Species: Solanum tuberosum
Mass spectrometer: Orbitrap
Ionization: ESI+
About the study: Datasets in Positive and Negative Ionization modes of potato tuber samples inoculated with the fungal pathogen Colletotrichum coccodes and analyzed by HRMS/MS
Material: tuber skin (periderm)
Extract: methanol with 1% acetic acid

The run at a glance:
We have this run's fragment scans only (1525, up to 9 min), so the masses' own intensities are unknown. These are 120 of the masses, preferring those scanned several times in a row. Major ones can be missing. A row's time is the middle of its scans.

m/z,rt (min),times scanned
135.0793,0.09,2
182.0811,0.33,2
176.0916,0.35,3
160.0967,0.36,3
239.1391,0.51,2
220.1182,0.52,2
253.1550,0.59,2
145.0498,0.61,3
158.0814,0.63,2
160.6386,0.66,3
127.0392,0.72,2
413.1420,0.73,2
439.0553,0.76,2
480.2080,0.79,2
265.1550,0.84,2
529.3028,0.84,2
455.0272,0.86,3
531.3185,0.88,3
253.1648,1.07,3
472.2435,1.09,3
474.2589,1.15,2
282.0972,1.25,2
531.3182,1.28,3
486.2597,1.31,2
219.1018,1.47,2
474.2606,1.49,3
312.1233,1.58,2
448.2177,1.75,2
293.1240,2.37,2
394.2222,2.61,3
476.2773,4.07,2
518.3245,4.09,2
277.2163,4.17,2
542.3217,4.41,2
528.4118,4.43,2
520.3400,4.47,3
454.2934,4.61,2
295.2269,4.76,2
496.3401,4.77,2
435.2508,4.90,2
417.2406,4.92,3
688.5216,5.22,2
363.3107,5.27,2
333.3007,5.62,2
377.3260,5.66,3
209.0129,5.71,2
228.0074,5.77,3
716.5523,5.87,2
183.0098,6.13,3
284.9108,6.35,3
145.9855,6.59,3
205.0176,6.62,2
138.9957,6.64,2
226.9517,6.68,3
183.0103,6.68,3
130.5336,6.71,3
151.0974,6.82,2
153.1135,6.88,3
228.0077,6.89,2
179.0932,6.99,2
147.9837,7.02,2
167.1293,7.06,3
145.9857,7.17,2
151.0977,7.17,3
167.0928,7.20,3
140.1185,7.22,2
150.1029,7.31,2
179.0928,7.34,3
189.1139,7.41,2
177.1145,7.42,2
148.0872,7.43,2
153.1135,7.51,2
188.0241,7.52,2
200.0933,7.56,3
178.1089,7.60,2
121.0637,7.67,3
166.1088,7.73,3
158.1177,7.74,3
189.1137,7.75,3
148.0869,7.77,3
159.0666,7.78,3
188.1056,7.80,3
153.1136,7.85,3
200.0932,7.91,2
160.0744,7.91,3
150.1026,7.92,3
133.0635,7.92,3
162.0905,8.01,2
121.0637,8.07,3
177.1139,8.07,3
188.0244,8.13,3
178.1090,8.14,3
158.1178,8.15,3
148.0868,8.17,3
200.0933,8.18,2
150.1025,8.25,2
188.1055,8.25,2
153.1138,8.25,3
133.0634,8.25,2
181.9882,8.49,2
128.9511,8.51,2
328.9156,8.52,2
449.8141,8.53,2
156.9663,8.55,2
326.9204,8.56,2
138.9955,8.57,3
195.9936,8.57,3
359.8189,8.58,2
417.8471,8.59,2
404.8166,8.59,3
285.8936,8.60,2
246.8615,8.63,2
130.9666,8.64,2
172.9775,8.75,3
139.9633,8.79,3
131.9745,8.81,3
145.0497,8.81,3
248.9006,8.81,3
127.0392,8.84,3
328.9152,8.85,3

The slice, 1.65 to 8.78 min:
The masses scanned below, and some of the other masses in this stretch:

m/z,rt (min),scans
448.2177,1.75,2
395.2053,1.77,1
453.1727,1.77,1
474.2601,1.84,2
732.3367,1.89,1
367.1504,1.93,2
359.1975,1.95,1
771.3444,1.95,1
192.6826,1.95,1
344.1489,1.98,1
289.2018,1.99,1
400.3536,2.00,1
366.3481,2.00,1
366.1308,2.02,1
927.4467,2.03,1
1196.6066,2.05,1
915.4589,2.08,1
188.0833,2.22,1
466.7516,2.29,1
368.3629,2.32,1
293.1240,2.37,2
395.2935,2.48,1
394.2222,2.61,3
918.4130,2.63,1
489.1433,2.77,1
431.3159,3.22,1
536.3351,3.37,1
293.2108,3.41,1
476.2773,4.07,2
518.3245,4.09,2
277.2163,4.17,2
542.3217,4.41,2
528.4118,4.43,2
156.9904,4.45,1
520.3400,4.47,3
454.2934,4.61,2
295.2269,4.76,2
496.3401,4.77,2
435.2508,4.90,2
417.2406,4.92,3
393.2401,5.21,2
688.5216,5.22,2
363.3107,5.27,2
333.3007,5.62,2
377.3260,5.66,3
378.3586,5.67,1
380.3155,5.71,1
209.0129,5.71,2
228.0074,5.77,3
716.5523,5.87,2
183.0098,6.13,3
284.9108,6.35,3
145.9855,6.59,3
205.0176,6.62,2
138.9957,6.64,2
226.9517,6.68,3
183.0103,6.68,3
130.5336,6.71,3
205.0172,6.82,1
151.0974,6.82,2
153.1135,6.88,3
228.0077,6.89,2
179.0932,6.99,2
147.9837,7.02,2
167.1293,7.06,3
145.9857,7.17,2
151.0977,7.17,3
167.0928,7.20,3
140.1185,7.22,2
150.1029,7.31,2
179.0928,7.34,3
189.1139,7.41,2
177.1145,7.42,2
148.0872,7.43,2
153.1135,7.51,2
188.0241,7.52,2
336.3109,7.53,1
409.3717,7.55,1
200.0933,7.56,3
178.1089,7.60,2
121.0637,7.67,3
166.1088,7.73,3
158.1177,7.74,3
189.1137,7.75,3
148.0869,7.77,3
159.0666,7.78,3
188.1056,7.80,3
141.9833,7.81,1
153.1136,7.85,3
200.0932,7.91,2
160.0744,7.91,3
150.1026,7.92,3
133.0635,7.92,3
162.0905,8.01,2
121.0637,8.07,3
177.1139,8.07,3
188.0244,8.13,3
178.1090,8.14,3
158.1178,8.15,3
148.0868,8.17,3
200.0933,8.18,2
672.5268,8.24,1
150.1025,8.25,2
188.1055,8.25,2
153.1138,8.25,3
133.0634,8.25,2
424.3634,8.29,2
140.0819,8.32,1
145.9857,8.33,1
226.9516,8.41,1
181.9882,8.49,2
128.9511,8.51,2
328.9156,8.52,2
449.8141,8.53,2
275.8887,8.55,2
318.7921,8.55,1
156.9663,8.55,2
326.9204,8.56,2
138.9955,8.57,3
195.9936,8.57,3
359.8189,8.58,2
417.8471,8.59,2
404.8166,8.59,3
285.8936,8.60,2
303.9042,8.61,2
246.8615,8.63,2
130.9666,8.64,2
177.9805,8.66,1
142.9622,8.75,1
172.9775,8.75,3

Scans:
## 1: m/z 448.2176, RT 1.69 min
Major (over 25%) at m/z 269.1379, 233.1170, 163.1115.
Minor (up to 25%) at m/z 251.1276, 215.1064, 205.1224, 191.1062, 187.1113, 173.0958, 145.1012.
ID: Ion C20H34NO10+, likely [M+NH4]+ of C20H30O10; structure open. (p = 0.98).
Possible structures for C20H30O10 [M+NH4]+ (probability):
  CC(C=CC(=O)O)=CC=CCC(OC1OC(CO)C(O)C(O)C1O)C(C)CC(=O)O 41%
  not listed 59%
Annotated peaks:
  145.1012 C11H13+
  163.1115 C11H15O+
  173.0958 C12H13O+
  187.1113 C13H15O+
  191.1062 C12H15O2+
  205.1224 C13H17O2+
  215.1064 C14H15O2+
  233.1170 C14H17O3+
  251.1276 C14H19O4+
  269.1379 C14H21O5+

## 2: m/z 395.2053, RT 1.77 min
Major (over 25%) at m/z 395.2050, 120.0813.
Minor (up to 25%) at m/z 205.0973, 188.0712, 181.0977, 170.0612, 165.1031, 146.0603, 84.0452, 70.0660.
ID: Small ions: 120.0813 C8H10N+, 84.0452 C4H6NO+, 70.0660 C4H8N+. Commonly read as 120.0813 (phenylalanine immonium), 70.0660 (proline immonium), though other structures fit.

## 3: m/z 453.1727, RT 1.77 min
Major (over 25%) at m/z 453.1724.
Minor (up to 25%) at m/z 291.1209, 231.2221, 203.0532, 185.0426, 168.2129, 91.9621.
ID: Elutes with scan 1, and together they fit one molecule, C20H30O10, as [M+NH4]+ there and [M+Na]+ here. So this ion is probably C20H30NaO10+.
Annotated peaks:
  185.0426 C6H10NaO5+
  203.0532 C6H12NaO6+
  291.1209 C14H20NaO5+
  453.1724 C20H30NaO10+ (precursor)

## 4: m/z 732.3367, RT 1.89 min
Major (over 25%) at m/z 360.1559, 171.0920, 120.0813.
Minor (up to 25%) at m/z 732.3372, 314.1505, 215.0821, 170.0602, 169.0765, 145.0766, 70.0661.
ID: Small ions: 171.0920 C11H11N2+, 145.0766 C9H9N2+, 120.0813 C8H10N+, 70.0661 C4H8N+. Commonly read as 120.0813 (phenylalanine immonium), though other structures fit.

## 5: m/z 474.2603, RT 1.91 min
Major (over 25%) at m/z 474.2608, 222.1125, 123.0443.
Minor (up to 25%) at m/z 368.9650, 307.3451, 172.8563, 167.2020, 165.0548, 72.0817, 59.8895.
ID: [M+H]+ of C25H35N3O6, probably Di-dihydrocaffeoyl spermidine, O=C(CCc1ccc(O)c(O)c1)NCCCCNCCCNC(=O)CCc1ccc(O)c(O)c1. (p = 0.80).
Possible structures for C25H35N3O6 [M+H]+ (probability):
  Di-dihydrocaffeoyl spermidine, O=C(CCc1ccc(O)c(O)c1)NCCCCNCCCNC(=O)CCc1ccc(O)c(O)c1 80%
  NCCCCN(CCCNC(=O)CCc1ccc(O)c(O)c1)C(=O)CCc1ccc(O)c(O)c1 6%
  NCCCNCCCCN(C(=O)CCc1ccc(O)c(O)c1)C(=O)CCc1ccc(O)c(O)c1 3%
  NCCCN(CCCCNC(=O)CCc1ccc(O)c(O)c1)C(=O)CCc1ccc(O)c(O)c1 3%
  not listed 8%
Annotated peaks:
  72.0817 C4H10N+
  123.0443 C7H7O2+ (*Cc1ccc(O)c(O)c1)
  165.0548 C9H9O3+ (*C(=O)CCc1ccc(O)c(O)c1)
  222.1125 C12H16NO3+ (*CCCNC(=O)CCc1ccc(O)c(O)c1)
  474.2608 C25H36N3O6+ (precursor)

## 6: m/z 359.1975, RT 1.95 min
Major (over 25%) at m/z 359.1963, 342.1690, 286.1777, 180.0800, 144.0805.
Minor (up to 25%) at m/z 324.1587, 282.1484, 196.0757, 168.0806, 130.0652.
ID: Ion C20H27N2O4+, likely [M+H]+ of C20H26N2O4; structure open. (p = 0.84).
Possible structures for C20H26N2O4 [M+H]+ (probability):
  O=C(O)CCCCCCCC1NC(C(=O)O)Cc2c1[nH]c1ccccc21 (in silico) 17%
  not listed 83%
Annotated peaks:
  130.0652 C9H8N+
  144.0805 C10H10N+
  168.0806 C12H10N+
  196.0757 C13H10NO+
  282.1484 C18H20NO2+
  324.1587 C20H22NO3+
  342.1690 C20H24NO4+
  359.1963 C20H27N2O4+ (precursor)

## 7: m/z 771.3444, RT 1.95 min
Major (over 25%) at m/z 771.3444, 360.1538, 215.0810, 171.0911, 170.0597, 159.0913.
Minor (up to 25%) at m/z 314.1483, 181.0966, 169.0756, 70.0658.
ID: Small ions: 159.0913 C10H11N2+, 70.0658 C4H8N+. Commonly read as 159.0913 (tryptophan immonium), 70.0658 (proline immonium), though other structures fit.

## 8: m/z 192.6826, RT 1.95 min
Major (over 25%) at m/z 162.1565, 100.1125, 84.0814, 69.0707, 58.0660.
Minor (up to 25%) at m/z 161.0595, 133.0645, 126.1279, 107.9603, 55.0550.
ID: Unassigned.

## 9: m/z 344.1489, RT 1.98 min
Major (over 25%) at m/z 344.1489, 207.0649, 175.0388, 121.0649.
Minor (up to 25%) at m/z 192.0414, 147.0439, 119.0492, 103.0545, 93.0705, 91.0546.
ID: Neutral formula C19H21NO5 ([M+H]+); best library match N-trans-Sinapoyltyramine, SMILES COc1cc(C=CC(=O)NCCc2ccc(O)cc2)cc(OC)c1O.
Annotated peaks:
  91.0546 C7H7+ benzyl/tropylium
  93.0705 C7H9+
  103.0545 C8H7+
  119.0492 C8H7O+
  121.0649 C8H9O+ (*CCc1ccc(O)cc1)
  147.0439 C9H7O2+ coumaroyl acylium
  175.0388 C10H7O3+
  207.0649 C11H11O4+ (*C(=O)C=Cc1cc(OC)c(O)c(OC)c1)
  344.1489 C19H22NO5+ (precursor)

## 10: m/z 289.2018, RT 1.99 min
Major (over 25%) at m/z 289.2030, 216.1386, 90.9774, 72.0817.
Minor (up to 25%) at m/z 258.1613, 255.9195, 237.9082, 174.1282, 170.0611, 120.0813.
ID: Small ions: 174.1282 C12H16N+, 120.0813 C8H10N+, 72.0817 C4H10N+. Commonly read as 120.0813 (phenylalanine immonium), though other structures fit.

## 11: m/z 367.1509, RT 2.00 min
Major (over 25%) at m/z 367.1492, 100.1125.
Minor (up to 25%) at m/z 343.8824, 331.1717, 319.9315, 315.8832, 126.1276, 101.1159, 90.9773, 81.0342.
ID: Best ion formula, uncertain: C17H23N2O7+. This spectrum alone may not be enough to confirm it. (p = 0.63).
Annotated peaks:
  81.0342 C5H5O+
  100.1125 C6H14N+
  367.1492 C17H23N2O7+ (precursor)

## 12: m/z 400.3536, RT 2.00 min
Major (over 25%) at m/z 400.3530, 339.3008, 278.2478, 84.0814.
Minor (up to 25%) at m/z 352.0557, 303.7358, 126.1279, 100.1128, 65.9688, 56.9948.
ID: Small ions: 126.1279 C8H16N+, 84.0814 C5H10N+. Commonly read as 84.0814 (lysine or pipecolate immonium), though other structures fit.

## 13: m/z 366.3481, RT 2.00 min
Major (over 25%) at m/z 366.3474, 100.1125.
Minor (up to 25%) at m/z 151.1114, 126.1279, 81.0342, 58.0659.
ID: Candidate ion formulas, none certain: C22H44N3O+ 0.83. The first would be C22H43N3O as [M+H]+. If C22H44N3O+: fragment formulas: 126.1279 C8H16N+, 100.1125 C6H14N+.

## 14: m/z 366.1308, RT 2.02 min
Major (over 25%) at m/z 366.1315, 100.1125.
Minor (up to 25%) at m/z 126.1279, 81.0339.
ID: Appears at about the same time as scan 9, and the two masses fit one molecule, C19H21NO5, as [M+H]+ there and [M+Na]+ here. From this scan alone: Tentatively n-feruloyl-3-methoxytyramine, COc1cc(C=CC(=O)NCCc2ccc(O)c(OC)c2)ccc1O (C19H21NO5, [M+Na]+). (p = 0.60). Likely class: Cinnamic acids and derivatives. This ion alone may not settle the call.
Annotated peaks:
  100.1125 C6H14N+
  366.1315 C19H21NNaO5+ (precursor)

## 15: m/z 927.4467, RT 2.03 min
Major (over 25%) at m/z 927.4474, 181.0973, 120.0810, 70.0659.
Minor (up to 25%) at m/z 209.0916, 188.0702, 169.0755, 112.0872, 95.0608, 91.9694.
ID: Best ion formula, uncertain: C45H59N12O10+. (p = 0.69).
Annotated peaks:
  70.0659 C4H8N+
  95.0608 C5H7N2+
  112.0872 C5H10N3+
  120.0810 C8H10N+
  169.0755 C11H9N2+
  181.0973 C9H13N2O2+
  188.0702 C11H10NO2+
  209.0916 C10H13N2O3+
  927.4474 C45H59N12O10+ (precursor)

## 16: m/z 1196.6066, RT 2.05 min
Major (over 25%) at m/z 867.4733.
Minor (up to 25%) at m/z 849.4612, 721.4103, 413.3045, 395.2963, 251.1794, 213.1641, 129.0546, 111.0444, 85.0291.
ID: Ion C56H94NO26+, likely [M+NH4]+ of C56H90O26; structure open. (p = 0.89).
Annotated peaks:
  85.0291 C4H5O2+
  129.0546 C6H9O3+
  213.1641 C16H21+
  395.2963 C27H39O2+
  413.3045 C27H41O3+
  867.4733 C45H71O16+

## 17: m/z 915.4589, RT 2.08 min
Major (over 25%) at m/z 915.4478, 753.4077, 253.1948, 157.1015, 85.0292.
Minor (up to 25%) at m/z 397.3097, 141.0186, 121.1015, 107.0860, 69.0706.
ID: Best ion formula, uncertain: C45H71O19+. (p = 0.77).
Annotated peaks:
  69.0706 C5H9+
  85.0292 C4H5O2+
  107.0860 C8H11+
  121.1015 C9H13+
  141.0186 C6H5O4+
  157.1015 C12H13+
  253.1948 C19H25+
  397.3097 C27H41O2+
  753.4077 C39H61O14+

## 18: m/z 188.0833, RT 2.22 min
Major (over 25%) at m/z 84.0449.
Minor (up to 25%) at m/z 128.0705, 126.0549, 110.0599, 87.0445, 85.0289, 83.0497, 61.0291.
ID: Small ions: 84.0449 C4H6NO+. Commonly read as 84.0449 (glutamate or glutamine fragment), though other structures fit. Candidate ion formulas, none certain: C8H15NO2P+ 0.44; C7H11FN3O2+ 0.17.

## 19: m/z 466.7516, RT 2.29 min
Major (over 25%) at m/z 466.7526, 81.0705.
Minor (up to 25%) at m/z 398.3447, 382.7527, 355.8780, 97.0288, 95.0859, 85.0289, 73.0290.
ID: Small ions: 97.0288 C5H5O2+, 95.0859 C7H11+, 85.0289 C4H5O2+, 81.0705 C6H9+, 73.0290 C3H5O2+.

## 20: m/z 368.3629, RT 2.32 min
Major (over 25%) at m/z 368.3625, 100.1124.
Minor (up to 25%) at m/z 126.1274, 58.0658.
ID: Ion C22H46N3O+, likely [M+H]+ of C22H45N3O; structure open. (p = 0.75).
Possible structures for C22H45N3O [M+H]+ (probability):
  C=CCCCCCCCC(=O)N(CCCCN(C)C)CCCCN(C)C (in silico) 20%
  not listed 80%
Annotated peaks:
  100.1124 C6H14N+
  126.1274 C8H16N+
  368.3625 C22H46N3O+ (precursor)

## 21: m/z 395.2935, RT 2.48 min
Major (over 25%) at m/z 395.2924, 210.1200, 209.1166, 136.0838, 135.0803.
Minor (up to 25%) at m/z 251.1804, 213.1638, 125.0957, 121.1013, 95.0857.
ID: Small ions: 121.1013 C9H13+, 95.0857 C7H11+.

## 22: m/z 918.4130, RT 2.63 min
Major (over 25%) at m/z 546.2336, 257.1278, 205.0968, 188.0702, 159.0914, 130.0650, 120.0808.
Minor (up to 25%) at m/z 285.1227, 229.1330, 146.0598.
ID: Ion C48H56N9O10+, likely [M+H]+ of C48H55N9O10; structure open. (p = 0.75).
Annotated peaks:
  120.0808 C8H10N+
  130.0650 C9H8N+
  146.0598 C9H8NO+
  159.0914 C10H11N2+
  188.0702 C11H10NO2+
  205.0968 C11H13N2O2+
  229.1330 C14H17N2O+

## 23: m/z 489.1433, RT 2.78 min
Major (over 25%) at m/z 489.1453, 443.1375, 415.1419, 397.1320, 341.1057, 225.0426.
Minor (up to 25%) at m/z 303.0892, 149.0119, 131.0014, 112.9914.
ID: Mass differences fit CH2O2 to 443.1375, C2H2O3 to 415.1419.

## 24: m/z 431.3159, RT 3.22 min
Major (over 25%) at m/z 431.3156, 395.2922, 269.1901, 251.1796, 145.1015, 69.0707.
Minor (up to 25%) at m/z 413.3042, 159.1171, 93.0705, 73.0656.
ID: Ion C27H43O4+, likely [M+H]+ of C27H42O4; structure open. (p = 0.79).
Annotated peaks:
  69.0707 C5H9+
  73.0656 C4H9O+
  93.0705 C7H9+
  145.1015 C11H13+
  159.1171 C12H15+
  269.1901 C19H25O+
  413.3042 C27H41O3+
  431.3156 C27H43O4+ (precursor)

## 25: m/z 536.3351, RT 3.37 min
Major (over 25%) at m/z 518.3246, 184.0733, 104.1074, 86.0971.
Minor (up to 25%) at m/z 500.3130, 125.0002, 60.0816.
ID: A weak lead: LPC 18:2;O, C26H50NO8P, [M+H]+. (p = 0.95).
Annotated peaks:
  60.0816 C3H10N+
  86.0971 C5H12N+
  104.1074 C5H14NO+
  125.0002 C2H6O4P+
  184.0733 C5H15NO4P+
  518.3246 C26H49NO7P+

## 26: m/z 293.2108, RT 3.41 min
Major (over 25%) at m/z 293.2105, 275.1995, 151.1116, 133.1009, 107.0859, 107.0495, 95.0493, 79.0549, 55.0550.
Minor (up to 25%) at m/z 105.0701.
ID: Ion formula C18H29O3+; adduct and structure open. (p = 1.00).
Annotated peaks:
  55.0550 C4H7+
  79.0549 C6H7+
  95.0493 C6H7O+
  105.0701 C8H9+
  107.0495 C7H7O+
  107.0859 C8H11+
  133.1009 C10H13+
  151.1116 C10H15O+
  293.2105 C18H29O3+ (precursor)

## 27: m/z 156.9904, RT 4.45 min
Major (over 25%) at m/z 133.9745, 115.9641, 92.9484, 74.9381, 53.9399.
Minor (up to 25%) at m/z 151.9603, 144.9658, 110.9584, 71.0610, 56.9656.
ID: Reads as inorganic or metal-containing ion. (p = 0.80)

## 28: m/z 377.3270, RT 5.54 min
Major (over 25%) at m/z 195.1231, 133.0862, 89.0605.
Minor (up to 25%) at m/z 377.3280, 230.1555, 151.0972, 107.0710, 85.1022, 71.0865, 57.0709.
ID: Tentatively 2-[2-[2-(2-tridecoxyethoxy)ethoxy]ethoxy]ethanol, CCCCCCCCCCCCCOCCOCCOCCOCCO or a related isomer (C21H44O5, [M+H]+). (p = 0.57).
Annotated peaks:
  57.0709 C4H9+
  71.0865 C5H11+
  85.1022 C6H13+
  107.0710 C4H11O3+
  151.0972 C6H15O4+
  195.1231 C8H19O5+
  377.3280 C21H45O5+ (precursor)

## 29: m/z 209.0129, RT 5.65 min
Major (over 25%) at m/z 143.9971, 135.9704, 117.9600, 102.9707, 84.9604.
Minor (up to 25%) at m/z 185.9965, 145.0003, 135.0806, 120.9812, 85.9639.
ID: Reads as inorganic or metal-containing ion. (p = 0.80)

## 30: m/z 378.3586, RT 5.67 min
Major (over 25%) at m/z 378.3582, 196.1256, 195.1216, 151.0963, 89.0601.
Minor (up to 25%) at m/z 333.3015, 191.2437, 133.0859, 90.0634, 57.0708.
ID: Best ion formula, uncertain: C21H48NO4+. (p = 0.62).
Possible structures for C21H44O4 [M+NH4]+ (probability):
  2-[2-(2-pentadecoxyethoxy)ethoxy]ethanol, CCCCCCCCCCCCCCCOCCOCCOCCO 30%
  not listed 70%
Annotated peaks:
  57.0708 C4H9+
  151.0963 C6H15O4+
  333.3015 C19H41O4+
  378.3582 C21H48NO4+ (precursor)

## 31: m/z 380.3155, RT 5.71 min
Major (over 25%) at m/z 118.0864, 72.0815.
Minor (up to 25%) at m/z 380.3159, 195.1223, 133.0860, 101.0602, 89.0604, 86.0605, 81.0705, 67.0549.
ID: Ion C23H42NO3+, likely [M+H]+ of C23H41NO3; structure open. (p = 0.98).
Annotated peaks:
  67.0549 C5H7+
  72.0815 C4H10N+
  81.0705 C6H9+
  86.0605 C4H8NO+
  101.0602 C5H9O2+
  118.0864 C5H12NO2+
  380.3159 C23H42NO3+ (precursor)

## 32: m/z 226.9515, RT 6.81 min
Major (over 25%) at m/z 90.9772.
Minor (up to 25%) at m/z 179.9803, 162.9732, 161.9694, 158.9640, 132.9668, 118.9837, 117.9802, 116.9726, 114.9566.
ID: Reads as salt cluster ion. (p = 0.80)

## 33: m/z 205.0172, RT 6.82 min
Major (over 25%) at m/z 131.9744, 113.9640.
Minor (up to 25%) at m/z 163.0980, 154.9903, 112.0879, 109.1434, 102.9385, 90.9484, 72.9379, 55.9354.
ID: Reads as inorganic or metal-containing ion. (p = 0.80)

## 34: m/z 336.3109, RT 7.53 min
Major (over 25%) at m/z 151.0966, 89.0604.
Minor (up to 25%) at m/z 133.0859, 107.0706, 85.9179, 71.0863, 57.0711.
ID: Tentatively Triethylene Glycol Monododecyl Ether, CCCCCCCCCCCCOCCOCCOCCO or a related isomer (C18H38O4, [M+NH4]+). (p = 0.68).
Annotated peaks:
  71.0863 C5H11+
  107.0706 C4H11O3+
  151.0966 C6H15O4+

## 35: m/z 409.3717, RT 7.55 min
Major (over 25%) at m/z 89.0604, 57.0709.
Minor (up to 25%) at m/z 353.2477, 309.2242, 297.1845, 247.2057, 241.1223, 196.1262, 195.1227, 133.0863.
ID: Small ions: 133.0863 C6H13O3+, 89.0604 C4H9O2+, 57.0709 C4H9+. Commonly read as 89.0604 (polyethylene glycol unit), though other structures fit.

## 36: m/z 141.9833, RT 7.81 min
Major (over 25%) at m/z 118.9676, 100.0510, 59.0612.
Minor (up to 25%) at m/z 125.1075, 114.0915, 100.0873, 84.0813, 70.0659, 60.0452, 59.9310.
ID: Unknown.

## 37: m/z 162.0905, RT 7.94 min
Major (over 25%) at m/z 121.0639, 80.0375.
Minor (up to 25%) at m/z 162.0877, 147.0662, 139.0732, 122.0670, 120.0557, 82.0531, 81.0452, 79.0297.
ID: Small ions: 120.0557 C6H6N3+.

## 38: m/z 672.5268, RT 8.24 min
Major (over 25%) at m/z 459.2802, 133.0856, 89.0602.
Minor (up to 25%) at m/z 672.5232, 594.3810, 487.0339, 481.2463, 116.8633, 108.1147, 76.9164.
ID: Ion C34H74NO11+, likely [M+NH4]+ of C34H70O11; structure open. (p = 0.88). Likely class: Organooxygen compounds.
Possible structures for C34H70O11 [M+NH4]+ (probability):
  CCCCCCCCCCCCCCOCCOCCOCCOCCOCCOCCOCCOCCOCCOCCO 28%
  CCCCCCCCCCCCC(C)OCCOCCOCCOCCOCCOCCOCCOCCOCCOCCO (in silico) 5%
  not listed 67%
Annotated peaks:
  89.0602 C4H9O2+
  133.0856 C6H13O3+
  459.2802 C20H43O11+
  672.5232 C34H74NO11+ (precursor)

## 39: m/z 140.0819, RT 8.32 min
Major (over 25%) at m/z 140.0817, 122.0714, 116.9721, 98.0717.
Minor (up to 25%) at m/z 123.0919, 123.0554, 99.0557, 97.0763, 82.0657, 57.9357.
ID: Ion C6H10N3O+, likely [M+H]+ of C6H9N3O; structure open. (p = 0.84).
Annotated peaks:
  82.0657 C5H8N+
  97.0763 C5H9N2+
  98.0717 C4H8N3+
  99.0557 C4H7N2O+
  122.0714 C6H8N3+
  123.0554 C6H7N2O+
  140.0817 C6H10N3O+ (precursor)

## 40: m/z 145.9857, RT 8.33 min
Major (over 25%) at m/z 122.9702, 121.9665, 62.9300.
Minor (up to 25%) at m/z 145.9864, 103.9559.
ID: Reads as inorganic or metal-containing ion. (p = 0.80)

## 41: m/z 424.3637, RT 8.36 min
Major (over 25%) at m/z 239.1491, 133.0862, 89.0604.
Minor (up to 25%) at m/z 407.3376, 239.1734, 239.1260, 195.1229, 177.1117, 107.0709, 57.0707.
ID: Likely Laureth-5, CCCCCCCCCCCCOCCOCCOCCOCCOCCO or a close isomer (C22H46O6, [M+NH4]+). (p = 0.77).
Possible structures for C22H46O6 [M+NH4]+ (probability):
  Laureth-5, CCCCCCCCCCCCOCCOCCOCCOCCOCCO 48%
  CCCCCCCCCCC(C)OCCOCCOCCOCCOCCO 17%
  CCCCCCCCCC(CC)OCCOCCOCCOCCOCCO 9%
  CCCCCCCC(CCCC)OCCOCCOCCOCCOCCO 4%
  not listed 22%
Annotated peaks:
  195.1229 C8H19O5+
  239.1491 C10H23O6+
  407.3376 C22H47O6+

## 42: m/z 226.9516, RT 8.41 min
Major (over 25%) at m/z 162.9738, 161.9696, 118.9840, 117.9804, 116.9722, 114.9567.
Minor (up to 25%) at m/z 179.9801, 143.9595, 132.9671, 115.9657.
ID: Reads as salt cluster ion. (p = 0.80)

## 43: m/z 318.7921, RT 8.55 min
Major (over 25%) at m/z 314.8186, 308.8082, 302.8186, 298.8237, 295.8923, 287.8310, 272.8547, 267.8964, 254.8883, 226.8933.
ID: Reads as inorganic or metal-containing ion. (p = 0.80)

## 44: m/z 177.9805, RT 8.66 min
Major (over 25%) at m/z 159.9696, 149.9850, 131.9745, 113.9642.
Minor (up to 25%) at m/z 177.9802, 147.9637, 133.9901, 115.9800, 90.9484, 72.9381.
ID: Reads as inorganic or metal-containing ion. (p = 0.80)

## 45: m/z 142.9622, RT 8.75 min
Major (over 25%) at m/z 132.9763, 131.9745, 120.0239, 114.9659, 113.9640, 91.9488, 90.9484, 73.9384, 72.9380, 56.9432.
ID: Reads as inorganic or metal-containing ion. (p = 0.80)

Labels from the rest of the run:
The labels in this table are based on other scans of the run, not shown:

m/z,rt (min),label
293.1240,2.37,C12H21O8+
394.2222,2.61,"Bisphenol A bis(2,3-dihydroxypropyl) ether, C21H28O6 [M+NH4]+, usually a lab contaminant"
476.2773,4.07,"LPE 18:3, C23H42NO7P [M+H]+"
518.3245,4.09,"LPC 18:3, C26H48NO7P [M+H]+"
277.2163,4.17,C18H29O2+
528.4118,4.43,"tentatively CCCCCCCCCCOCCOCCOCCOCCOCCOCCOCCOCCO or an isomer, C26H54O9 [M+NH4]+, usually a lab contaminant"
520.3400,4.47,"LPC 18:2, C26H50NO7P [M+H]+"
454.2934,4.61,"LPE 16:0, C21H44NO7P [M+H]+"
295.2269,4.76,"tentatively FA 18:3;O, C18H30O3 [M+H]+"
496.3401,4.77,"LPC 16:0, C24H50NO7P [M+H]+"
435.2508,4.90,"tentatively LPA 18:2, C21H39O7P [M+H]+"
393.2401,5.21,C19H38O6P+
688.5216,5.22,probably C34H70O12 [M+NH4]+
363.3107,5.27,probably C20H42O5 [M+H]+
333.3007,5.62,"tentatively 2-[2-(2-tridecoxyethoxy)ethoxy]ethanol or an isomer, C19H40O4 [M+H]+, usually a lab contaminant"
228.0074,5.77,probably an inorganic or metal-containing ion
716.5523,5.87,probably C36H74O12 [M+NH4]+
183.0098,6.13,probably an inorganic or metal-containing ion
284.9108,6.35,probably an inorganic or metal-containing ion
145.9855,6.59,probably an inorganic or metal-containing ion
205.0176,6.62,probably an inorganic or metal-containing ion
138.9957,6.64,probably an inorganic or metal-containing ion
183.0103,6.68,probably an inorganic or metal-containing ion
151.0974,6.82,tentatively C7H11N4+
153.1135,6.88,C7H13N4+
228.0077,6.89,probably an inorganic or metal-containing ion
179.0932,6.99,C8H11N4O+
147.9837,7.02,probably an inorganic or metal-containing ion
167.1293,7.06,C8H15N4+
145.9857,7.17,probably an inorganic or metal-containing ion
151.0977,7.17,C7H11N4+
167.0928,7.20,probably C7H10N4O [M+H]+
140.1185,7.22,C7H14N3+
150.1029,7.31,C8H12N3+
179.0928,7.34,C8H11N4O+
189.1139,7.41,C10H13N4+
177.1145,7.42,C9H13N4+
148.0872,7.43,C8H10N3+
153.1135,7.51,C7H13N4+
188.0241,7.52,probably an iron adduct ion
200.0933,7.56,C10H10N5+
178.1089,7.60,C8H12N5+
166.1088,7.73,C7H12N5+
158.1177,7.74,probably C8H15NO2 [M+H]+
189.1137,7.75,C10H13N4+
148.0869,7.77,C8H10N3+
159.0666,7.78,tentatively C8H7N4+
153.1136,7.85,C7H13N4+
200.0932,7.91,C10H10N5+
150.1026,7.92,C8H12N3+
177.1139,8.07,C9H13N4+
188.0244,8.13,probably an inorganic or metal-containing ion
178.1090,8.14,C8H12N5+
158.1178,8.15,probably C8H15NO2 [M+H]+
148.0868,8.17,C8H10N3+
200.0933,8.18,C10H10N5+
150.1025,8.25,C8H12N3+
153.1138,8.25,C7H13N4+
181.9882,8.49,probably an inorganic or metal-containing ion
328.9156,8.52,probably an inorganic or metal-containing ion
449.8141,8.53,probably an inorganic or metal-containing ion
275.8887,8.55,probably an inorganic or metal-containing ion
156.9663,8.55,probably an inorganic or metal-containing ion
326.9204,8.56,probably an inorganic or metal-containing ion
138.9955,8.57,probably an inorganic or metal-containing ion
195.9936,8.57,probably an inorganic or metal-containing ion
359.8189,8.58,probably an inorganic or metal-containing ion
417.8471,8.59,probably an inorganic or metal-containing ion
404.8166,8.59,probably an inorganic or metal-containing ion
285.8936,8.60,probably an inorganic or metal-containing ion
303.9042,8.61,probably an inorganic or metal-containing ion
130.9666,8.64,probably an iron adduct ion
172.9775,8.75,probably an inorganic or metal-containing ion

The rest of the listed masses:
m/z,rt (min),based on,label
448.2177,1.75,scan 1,probably C20H30O10 [M+NH4]+
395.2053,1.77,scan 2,unknown
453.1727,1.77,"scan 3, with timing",probably [M+Na]+ of the molecule that gives 448.2177 (C20H30O10)
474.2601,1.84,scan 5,"likely Di-dihydrocaffeoyl spermidine, C25H35N3O6 [M+H]+"
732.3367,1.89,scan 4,unknown
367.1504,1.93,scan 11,tentatively C17H23N2O7+
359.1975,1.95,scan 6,probably C20H26N2O4 [M+H]+
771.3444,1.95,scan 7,unknown
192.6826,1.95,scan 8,unknown
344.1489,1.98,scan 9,"putatively N-trans-Sinapoyltyramine, C19H21NO5 [M+H]+"
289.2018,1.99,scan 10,unknown
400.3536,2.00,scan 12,unknown
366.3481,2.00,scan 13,unknown
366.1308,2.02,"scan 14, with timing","tentatively n-feruloyl-3-methoxytyramine, C19H21NO5 [M+Na]+, though it may just be [M+Na]+ of the molecule that gives 344.1489 (putatively N-trans-Sinapoyltyramine)"
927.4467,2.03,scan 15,tentatively C45H59N12O10+
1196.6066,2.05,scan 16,probably C56H90O26 [M+NH4]+
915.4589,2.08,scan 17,tentatively C45H71O19+
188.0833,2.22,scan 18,unknown
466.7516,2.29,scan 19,unknown
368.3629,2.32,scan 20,probably C22H45N3O [M+H]+
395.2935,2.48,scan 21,unknown
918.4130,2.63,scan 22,probably C48H55N9O10 [M+H]+
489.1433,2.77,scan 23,unknown
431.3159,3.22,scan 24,probably C27H42O4 [M+H]+
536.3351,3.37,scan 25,"tentatively LPC 18:2;O, C26H50NO8P [M+H]+"
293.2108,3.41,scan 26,C18H29O3+
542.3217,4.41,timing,probably [M+Na]+ of the molecule that gives 520.3400 (LPC 18:2)
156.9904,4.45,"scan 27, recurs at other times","probably an inorganic or metal-containing ion (perhaps background, or a peak's tail)"
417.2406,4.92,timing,probably [M+H-H2O]+ of the molecule that gives 435.2508 (tentatively LPA 18:2)
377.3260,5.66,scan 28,"tentatively 2-[2-[2-(2-tridecoxyethoxy)ethoxy]ethoxy]ethanol or an isomer, C21H44O5 [M+H]+, usually a lab contaminant"
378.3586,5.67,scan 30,tentatively C21H48NO4+
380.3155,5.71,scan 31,probably C23H41NO3 [M+H]+
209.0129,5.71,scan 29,probably an inorganic or metal-containing ion
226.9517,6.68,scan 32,probably a salt cluster ion
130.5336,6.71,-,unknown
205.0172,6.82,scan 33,probably an inorganic or metal-containing ion
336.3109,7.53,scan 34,"tentatively Triethylene Glycol Monododecyl Ether or an isomer, C18H38O4 [M+NH4]+, usually a lab contaminant"
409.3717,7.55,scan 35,unknown
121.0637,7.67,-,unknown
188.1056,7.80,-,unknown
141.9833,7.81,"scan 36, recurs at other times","unknown (perhaps background, or a peak's tail)"
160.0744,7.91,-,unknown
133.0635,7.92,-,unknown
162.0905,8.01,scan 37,unknown
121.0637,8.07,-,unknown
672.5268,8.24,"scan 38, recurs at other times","probably C34H70O11 [M+NH4]+ (perhaps background, or a peak's tail)"
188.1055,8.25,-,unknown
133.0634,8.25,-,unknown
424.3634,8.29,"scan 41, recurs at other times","likely Laureth-5 or an isomer, C22H46O6 [M+NH4]+, usually a lab contaminant (perhaps background, or a peak's tail)"
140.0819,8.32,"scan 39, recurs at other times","probably C6H9N3O [M+H]+ (perhaps background, or a peak's tail)"
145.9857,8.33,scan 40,probably an inorganic or metal-containing ion
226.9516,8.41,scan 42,probably a salt cluster ion
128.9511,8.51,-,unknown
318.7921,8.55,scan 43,probably an inorganic or metal-containing ion
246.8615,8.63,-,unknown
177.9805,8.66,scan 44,probably an inorganic or metal-containing ion
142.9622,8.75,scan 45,probably an inorganic or metal-containing ion

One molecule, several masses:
- At 1.75 min, 2 masses probably come from one molecule, C20H30O10: 448.2177 [M+NH4]+ and 453.1727 [M+Na]+.
- At 4.47 min, 2 masses probably come from one molecule, LPC 18:2 (C26H50NO7P): 520.3400 [M+H]+ and 542.3217 [M+Na]+.
- At 4.90 min, 2 masses probably come from one molecule, tentatively LPA 18:2 (C21H39O7P): 435.2508 [M+H]+ and 417.2406 [M+H-H2O]+.